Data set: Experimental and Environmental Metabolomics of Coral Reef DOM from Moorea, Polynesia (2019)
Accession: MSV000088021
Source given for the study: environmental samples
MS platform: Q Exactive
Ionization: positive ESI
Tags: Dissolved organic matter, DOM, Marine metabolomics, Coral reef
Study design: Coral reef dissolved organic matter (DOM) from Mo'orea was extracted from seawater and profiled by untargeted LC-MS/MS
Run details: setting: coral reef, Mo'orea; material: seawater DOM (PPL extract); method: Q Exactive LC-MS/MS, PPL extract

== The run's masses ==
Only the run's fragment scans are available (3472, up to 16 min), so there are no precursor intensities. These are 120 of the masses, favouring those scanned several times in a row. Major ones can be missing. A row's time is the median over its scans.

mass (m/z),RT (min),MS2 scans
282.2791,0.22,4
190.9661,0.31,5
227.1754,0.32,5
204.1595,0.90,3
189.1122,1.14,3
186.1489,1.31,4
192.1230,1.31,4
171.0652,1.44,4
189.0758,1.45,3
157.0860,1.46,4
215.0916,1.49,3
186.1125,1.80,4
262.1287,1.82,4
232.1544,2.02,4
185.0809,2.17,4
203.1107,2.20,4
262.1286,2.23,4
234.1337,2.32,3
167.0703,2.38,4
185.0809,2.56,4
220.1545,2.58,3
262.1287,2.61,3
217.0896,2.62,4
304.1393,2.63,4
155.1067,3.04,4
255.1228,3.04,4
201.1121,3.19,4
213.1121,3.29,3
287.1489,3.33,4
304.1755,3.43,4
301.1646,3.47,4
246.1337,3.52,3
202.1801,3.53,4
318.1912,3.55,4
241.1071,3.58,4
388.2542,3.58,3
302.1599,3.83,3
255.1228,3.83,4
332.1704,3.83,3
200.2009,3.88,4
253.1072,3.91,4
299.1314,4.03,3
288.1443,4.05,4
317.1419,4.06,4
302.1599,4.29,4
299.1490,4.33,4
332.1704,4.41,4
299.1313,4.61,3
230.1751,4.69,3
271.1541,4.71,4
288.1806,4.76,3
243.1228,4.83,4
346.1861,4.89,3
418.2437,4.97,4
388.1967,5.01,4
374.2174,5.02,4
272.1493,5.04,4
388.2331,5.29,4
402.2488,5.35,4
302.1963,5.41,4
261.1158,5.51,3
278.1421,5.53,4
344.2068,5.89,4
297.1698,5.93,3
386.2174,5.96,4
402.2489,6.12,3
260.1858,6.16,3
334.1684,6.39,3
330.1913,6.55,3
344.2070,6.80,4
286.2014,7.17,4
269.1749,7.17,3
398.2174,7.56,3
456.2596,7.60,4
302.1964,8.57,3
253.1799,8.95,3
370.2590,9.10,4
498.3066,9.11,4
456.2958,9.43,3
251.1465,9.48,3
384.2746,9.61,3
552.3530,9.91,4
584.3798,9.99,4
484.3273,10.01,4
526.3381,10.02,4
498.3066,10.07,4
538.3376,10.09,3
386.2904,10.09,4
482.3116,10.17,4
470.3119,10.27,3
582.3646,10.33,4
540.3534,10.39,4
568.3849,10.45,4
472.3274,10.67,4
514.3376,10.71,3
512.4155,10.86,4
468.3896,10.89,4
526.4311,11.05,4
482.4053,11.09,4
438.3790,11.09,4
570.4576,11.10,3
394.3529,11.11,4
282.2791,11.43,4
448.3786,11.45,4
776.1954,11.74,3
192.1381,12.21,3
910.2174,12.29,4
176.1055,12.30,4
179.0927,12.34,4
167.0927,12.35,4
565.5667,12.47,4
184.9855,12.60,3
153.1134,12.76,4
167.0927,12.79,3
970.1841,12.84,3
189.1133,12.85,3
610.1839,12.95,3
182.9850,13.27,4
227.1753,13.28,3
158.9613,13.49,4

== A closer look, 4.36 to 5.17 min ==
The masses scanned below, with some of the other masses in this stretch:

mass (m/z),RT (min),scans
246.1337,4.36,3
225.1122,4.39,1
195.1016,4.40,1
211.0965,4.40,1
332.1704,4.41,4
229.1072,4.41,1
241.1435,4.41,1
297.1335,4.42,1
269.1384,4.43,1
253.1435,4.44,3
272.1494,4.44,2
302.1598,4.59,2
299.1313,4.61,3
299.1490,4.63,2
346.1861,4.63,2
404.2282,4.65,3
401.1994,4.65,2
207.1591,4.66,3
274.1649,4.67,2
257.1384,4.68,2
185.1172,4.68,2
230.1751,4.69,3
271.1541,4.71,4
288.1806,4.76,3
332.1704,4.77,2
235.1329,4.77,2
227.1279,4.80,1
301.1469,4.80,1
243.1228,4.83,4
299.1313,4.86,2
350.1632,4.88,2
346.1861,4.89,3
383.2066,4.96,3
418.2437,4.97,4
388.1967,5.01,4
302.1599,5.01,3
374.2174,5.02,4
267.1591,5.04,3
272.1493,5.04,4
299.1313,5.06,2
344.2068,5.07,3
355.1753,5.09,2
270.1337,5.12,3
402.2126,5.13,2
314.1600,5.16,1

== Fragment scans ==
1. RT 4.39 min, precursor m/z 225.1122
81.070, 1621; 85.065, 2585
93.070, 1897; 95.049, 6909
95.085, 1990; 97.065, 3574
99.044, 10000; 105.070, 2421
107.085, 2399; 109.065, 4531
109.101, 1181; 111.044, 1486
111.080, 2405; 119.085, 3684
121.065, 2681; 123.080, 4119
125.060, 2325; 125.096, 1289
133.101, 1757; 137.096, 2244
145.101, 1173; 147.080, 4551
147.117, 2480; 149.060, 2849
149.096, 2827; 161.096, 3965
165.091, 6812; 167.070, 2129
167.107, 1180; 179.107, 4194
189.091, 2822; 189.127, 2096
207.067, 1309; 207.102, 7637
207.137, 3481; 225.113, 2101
Composition C12H17O4+; not identified further.

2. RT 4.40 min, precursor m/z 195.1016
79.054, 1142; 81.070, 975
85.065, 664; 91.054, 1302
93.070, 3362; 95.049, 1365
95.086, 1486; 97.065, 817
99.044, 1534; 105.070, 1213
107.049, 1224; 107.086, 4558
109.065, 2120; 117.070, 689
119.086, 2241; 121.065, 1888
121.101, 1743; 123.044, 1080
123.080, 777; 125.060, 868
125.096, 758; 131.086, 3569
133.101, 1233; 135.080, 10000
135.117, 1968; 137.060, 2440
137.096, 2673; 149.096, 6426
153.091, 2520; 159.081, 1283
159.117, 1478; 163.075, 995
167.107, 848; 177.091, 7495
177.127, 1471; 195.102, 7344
Composition C11H15O3+; not identified further.

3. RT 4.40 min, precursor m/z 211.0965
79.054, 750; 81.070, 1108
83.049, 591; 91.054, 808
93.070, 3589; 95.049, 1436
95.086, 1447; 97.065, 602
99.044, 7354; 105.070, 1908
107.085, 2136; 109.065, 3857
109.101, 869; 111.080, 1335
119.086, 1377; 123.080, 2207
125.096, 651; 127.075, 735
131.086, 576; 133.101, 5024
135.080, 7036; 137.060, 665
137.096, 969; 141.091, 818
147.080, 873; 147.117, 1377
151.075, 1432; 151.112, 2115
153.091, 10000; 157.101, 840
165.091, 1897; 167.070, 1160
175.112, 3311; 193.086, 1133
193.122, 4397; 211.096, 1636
Composition C11H15O4+; not identified further.

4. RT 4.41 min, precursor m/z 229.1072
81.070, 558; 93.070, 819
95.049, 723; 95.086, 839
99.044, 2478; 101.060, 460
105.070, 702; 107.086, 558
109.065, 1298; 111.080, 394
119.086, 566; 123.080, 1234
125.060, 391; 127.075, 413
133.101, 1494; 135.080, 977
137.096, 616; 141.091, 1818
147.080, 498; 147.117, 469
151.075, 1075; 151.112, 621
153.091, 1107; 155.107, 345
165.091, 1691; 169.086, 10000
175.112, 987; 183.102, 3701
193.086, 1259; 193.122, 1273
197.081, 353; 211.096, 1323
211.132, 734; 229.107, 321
Composition C11H17O5+; not identified further.

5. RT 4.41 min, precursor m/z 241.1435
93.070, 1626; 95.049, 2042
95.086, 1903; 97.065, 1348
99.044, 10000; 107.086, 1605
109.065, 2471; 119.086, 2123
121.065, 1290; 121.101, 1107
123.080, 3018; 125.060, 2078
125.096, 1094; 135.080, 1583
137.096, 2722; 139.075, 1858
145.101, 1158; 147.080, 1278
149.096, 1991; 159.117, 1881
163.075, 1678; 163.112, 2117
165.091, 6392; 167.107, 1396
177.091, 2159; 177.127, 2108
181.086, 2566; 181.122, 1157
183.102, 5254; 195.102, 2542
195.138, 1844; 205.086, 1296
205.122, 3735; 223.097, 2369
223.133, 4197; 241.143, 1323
Likely formula C13H20O4 ([M+H]+, ion C13H21O4+).
Structure candidates for C13H20O4 [M+H]+, most likely first: CC(=O)CC1CCC2OC3CC2(COC3C)O1, p=0.14; something else, p=0.86

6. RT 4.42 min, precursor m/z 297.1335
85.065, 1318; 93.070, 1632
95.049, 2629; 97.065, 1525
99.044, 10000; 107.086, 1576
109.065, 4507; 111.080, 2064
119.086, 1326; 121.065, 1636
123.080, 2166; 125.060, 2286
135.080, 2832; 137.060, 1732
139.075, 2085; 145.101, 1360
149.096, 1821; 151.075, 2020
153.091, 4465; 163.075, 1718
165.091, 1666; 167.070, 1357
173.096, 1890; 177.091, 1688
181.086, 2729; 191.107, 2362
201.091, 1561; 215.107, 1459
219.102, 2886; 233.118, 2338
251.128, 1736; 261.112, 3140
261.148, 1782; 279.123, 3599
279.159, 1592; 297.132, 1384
The ion is best explained as C15H21O6+.

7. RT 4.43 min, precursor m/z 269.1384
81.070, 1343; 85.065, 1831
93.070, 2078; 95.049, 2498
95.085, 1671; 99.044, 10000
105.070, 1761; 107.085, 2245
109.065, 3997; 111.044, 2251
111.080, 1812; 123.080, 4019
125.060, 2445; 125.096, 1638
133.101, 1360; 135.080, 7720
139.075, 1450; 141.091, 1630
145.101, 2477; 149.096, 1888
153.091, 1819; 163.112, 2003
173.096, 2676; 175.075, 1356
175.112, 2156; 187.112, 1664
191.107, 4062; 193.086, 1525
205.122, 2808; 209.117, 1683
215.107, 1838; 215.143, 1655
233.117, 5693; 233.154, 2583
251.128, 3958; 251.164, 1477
Composition C14H21O5+; not identified further.

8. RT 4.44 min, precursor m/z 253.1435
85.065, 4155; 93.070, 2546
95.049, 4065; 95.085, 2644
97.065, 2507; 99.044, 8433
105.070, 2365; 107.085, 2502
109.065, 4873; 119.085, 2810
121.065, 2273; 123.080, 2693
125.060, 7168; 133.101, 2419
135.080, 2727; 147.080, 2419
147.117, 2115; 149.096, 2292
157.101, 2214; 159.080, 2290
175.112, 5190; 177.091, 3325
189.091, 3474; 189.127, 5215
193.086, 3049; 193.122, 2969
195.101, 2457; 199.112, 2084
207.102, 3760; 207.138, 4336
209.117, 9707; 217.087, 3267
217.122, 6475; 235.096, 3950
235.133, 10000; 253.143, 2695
Composition C14H21O4+; not identified further.

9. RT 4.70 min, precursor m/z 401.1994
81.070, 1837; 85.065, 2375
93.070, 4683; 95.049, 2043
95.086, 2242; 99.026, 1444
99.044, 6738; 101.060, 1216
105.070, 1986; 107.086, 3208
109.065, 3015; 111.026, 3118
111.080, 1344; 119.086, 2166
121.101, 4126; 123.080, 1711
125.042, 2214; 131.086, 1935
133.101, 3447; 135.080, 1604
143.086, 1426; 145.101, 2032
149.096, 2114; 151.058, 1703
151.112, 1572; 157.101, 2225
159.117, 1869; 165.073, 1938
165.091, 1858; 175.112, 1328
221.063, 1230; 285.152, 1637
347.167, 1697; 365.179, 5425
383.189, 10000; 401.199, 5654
Tentative composition C20H33O6S+.

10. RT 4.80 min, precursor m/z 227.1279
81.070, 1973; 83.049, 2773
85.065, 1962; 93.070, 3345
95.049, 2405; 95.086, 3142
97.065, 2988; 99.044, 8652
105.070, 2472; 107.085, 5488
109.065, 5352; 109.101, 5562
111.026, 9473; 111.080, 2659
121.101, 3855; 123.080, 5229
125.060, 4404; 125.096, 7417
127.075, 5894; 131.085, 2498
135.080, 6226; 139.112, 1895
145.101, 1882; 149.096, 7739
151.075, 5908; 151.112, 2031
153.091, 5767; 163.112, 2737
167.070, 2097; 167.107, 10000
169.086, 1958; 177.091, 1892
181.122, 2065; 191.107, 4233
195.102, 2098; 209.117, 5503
Neutral losses: H2O to 209.117, 2 H2O to 191.107, CH2O2 + H2O to 163.112, C5H8O4 to 95.086. Likely formula C12H18O4 ([M+H]+, ion C12H19O4+).

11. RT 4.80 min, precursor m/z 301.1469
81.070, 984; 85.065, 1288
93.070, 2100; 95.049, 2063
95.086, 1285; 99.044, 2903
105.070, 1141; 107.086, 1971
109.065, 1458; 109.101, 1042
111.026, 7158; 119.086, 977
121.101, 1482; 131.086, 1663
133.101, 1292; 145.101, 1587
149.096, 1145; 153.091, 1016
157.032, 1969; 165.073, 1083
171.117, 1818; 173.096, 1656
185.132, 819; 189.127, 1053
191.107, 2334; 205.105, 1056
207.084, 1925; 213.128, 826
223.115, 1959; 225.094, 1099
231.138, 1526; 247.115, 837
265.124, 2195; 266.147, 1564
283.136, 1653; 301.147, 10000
Neutral losses: H2O to 283.136, 3 H2O to 247.115. Low-mass fragments fit 171.117 C13H15+, 107.086 C8H11+, 99.044 C5H7O2+, 95.049 C6H7O+, 93.070 C7H9+. Formula candidates: C15H25O4S+, score 0.89. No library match.

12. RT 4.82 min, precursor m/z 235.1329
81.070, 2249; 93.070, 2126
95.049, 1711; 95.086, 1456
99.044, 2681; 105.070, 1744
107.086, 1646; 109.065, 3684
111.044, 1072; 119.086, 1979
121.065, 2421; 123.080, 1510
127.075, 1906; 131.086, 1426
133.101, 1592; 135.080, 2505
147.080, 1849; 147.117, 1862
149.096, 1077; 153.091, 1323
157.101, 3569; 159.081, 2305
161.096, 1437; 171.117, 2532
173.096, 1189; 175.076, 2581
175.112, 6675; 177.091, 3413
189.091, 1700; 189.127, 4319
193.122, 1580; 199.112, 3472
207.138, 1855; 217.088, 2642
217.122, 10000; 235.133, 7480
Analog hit: Dihydroartemisinin | CC1CCC2C(C)C(O)OC3OC4(C)CCC1C32OO4 | [M+H-2H2O]+ | delta -14.0157 | -CH2. Ion formula C14H19O3+. The scaffold is a hypothesis.

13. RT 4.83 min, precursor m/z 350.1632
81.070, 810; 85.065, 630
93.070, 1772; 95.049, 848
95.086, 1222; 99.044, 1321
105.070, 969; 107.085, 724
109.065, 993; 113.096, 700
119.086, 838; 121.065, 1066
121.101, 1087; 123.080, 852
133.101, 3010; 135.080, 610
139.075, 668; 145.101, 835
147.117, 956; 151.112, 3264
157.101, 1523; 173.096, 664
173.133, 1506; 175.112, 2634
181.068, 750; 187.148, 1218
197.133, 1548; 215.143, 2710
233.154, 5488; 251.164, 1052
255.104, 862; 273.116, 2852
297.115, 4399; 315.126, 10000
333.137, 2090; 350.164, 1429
Neutral losses: NH3 to 333.137, H2O + NH3 to 315.126. Tentative composition C15H28NO6S+.

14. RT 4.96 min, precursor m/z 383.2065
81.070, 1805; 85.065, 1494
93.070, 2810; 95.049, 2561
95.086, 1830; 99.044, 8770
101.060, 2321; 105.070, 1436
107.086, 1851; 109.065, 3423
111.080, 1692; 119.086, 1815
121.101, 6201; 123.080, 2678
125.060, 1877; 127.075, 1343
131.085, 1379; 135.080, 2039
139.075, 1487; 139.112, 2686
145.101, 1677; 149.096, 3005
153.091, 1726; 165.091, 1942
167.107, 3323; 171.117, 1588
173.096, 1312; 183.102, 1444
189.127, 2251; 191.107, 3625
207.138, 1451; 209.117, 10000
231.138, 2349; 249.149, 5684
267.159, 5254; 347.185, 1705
Composition C20H31O7+; not identified further.

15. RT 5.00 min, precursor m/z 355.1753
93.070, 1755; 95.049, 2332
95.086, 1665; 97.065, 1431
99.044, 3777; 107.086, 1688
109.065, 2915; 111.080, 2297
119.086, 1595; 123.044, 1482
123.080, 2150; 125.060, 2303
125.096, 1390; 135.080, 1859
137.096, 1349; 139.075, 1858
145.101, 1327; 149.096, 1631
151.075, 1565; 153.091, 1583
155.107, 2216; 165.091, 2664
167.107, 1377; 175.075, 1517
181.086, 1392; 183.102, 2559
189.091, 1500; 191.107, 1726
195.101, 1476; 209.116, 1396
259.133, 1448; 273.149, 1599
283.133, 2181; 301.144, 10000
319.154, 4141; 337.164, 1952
Likely formula C18H26O7 ([M+H]+, ion C18H27O7+).

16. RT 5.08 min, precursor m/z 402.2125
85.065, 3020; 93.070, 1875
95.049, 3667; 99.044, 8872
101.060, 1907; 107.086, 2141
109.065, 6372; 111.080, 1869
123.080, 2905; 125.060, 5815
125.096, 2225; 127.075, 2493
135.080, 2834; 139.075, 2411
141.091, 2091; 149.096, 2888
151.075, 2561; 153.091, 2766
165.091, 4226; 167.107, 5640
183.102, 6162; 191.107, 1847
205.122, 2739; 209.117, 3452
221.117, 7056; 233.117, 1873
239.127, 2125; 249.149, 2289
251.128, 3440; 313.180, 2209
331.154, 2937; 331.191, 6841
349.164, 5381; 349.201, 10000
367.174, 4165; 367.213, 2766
Likely formula C19H28O8 ([M+NH4]+, ion C19H32NO8+).

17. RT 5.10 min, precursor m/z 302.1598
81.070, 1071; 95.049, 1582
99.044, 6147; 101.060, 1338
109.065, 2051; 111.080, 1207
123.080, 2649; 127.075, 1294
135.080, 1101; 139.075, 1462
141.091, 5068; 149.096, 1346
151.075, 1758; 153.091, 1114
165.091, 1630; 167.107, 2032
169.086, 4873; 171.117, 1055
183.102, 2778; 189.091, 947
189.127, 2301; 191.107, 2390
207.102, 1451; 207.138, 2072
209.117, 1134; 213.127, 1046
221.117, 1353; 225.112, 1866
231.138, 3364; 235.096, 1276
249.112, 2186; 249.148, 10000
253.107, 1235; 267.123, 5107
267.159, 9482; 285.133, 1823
Neutral losses: NH3 to 285.133, H2O + NH3 to 267.123. Likely formula C14H20O6 ([M+NH4]+, ion C14H24NO6+).

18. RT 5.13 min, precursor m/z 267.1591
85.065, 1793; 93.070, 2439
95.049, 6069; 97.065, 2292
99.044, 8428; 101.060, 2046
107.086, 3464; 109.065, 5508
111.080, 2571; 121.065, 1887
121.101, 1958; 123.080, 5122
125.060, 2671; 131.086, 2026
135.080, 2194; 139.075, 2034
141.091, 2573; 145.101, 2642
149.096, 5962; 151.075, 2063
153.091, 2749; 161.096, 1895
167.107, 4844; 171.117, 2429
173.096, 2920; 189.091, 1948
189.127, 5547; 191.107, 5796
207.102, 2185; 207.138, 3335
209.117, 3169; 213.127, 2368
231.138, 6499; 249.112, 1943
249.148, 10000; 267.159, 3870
Level 3: related to the [M+H]+ ion of 7-methylidene-10-oxo-4-propan-2-ylundec-5-enoic acid, C=C(C=CC(CCC(=O)O)C(C)C)CCC(C)=O, with +O -H2 (+13.9793 Da). Formula C15H22O4, [M+H]+. The scaffold is a hypothesis.

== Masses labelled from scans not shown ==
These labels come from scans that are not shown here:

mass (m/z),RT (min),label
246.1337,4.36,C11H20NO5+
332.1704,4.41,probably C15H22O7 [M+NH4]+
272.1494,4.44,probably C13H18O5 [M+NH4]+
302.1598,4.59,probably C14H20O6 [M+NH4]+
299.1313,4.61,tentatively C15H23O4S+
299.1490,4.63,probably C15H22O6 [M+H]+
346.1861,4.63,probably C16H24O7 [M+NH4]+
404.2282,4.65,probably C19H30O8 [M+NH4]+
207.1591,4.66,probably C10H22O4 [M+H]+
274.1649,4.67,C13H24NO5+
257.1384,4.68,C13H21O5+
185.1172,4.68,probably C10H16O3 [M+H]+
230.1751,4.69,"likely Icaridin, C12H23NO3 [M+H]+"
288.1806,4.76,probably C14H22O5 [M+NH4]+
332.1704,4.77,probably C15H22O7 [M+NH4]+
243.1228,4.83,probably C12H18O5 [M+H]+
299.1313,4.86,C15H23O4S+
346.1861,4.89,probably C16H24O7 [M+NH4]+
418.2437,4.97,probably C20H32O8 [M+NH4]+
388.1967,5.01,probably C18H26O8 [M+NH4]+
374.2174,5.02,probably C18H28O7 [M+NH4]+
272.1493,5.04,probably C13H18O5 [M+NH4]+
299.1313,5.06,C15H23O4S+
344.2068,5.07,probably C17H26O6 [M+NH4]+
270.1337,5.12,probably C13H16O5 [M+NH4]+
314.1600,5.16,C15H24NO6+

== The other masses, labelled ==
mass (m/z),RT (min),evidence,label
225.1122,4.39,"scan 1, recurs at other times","C12H17O4+ (perhaps background, or a peak's tail)"
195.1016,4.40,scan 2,C11H15O3+
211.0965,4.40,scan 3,C11H15O4+
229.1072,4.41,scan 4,C11H17O5+
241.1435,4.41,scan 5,probably C13H20O4 [M+H]+
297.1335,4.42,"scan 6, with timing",probably [M+H-H2O]+ of the molecule that gives 332.1704 (C15H22O7)
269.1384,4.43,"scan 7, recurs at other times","C14H21O5+ (perhaps background, or a peak's tail)"
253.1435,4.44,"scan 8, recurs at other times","C14H21O4+ (perhaps background, or a peak's tail)"
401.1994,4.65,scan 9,tentatively C20H33O6S+
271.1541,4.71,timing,probably [M+H]+ of the molecule that gives 288.1806 (C14H22O5)
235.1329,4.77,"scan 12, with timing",probably [M+H-2H2O]+ of the molecule that gives 288.1806 (C14H22O5)
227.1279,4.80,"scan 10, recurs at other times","probably C12H18O4 [M+H]+ (perhaps background, or a peak's tail)"
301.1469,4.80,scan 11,unlabelled
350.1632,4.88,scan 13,tentatively C15H28NO6S+
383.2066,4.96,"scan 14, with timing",probably [M+H-H2O]+ of the molecule that gives 418.2437 (C20H32O8)
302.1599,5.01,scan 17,probably C14H20O6 [M+NH4]+
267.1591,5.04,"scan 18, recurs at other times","probably C15H22O4 [M+H]+ (perhaps background, or a peak's tail)"
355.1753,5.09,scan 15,probably C18H26O7 [M+H]+
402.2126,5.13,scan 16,probably C19H28O8 [M+NH4]+

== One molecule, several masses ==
- At 4.41 min, 2 masses probably come from one molecule, C15H22O7: 332.1704 [M+NH4]+ and 297.1335 [M+H-H2O]+.
- At 4.76 min, 3 masses probably come from one molecule, C14H22O5: 288.1806 [M+NH4]+, 271.1541 [M+H]+ and 235.1329 [M+H-2H2O]+.
- At 4.97 min, 2 masses probably come from one molecule, C20H32O8: 418.2437 [M+NH4]+ and 383.2066 [M+H-H2O]+.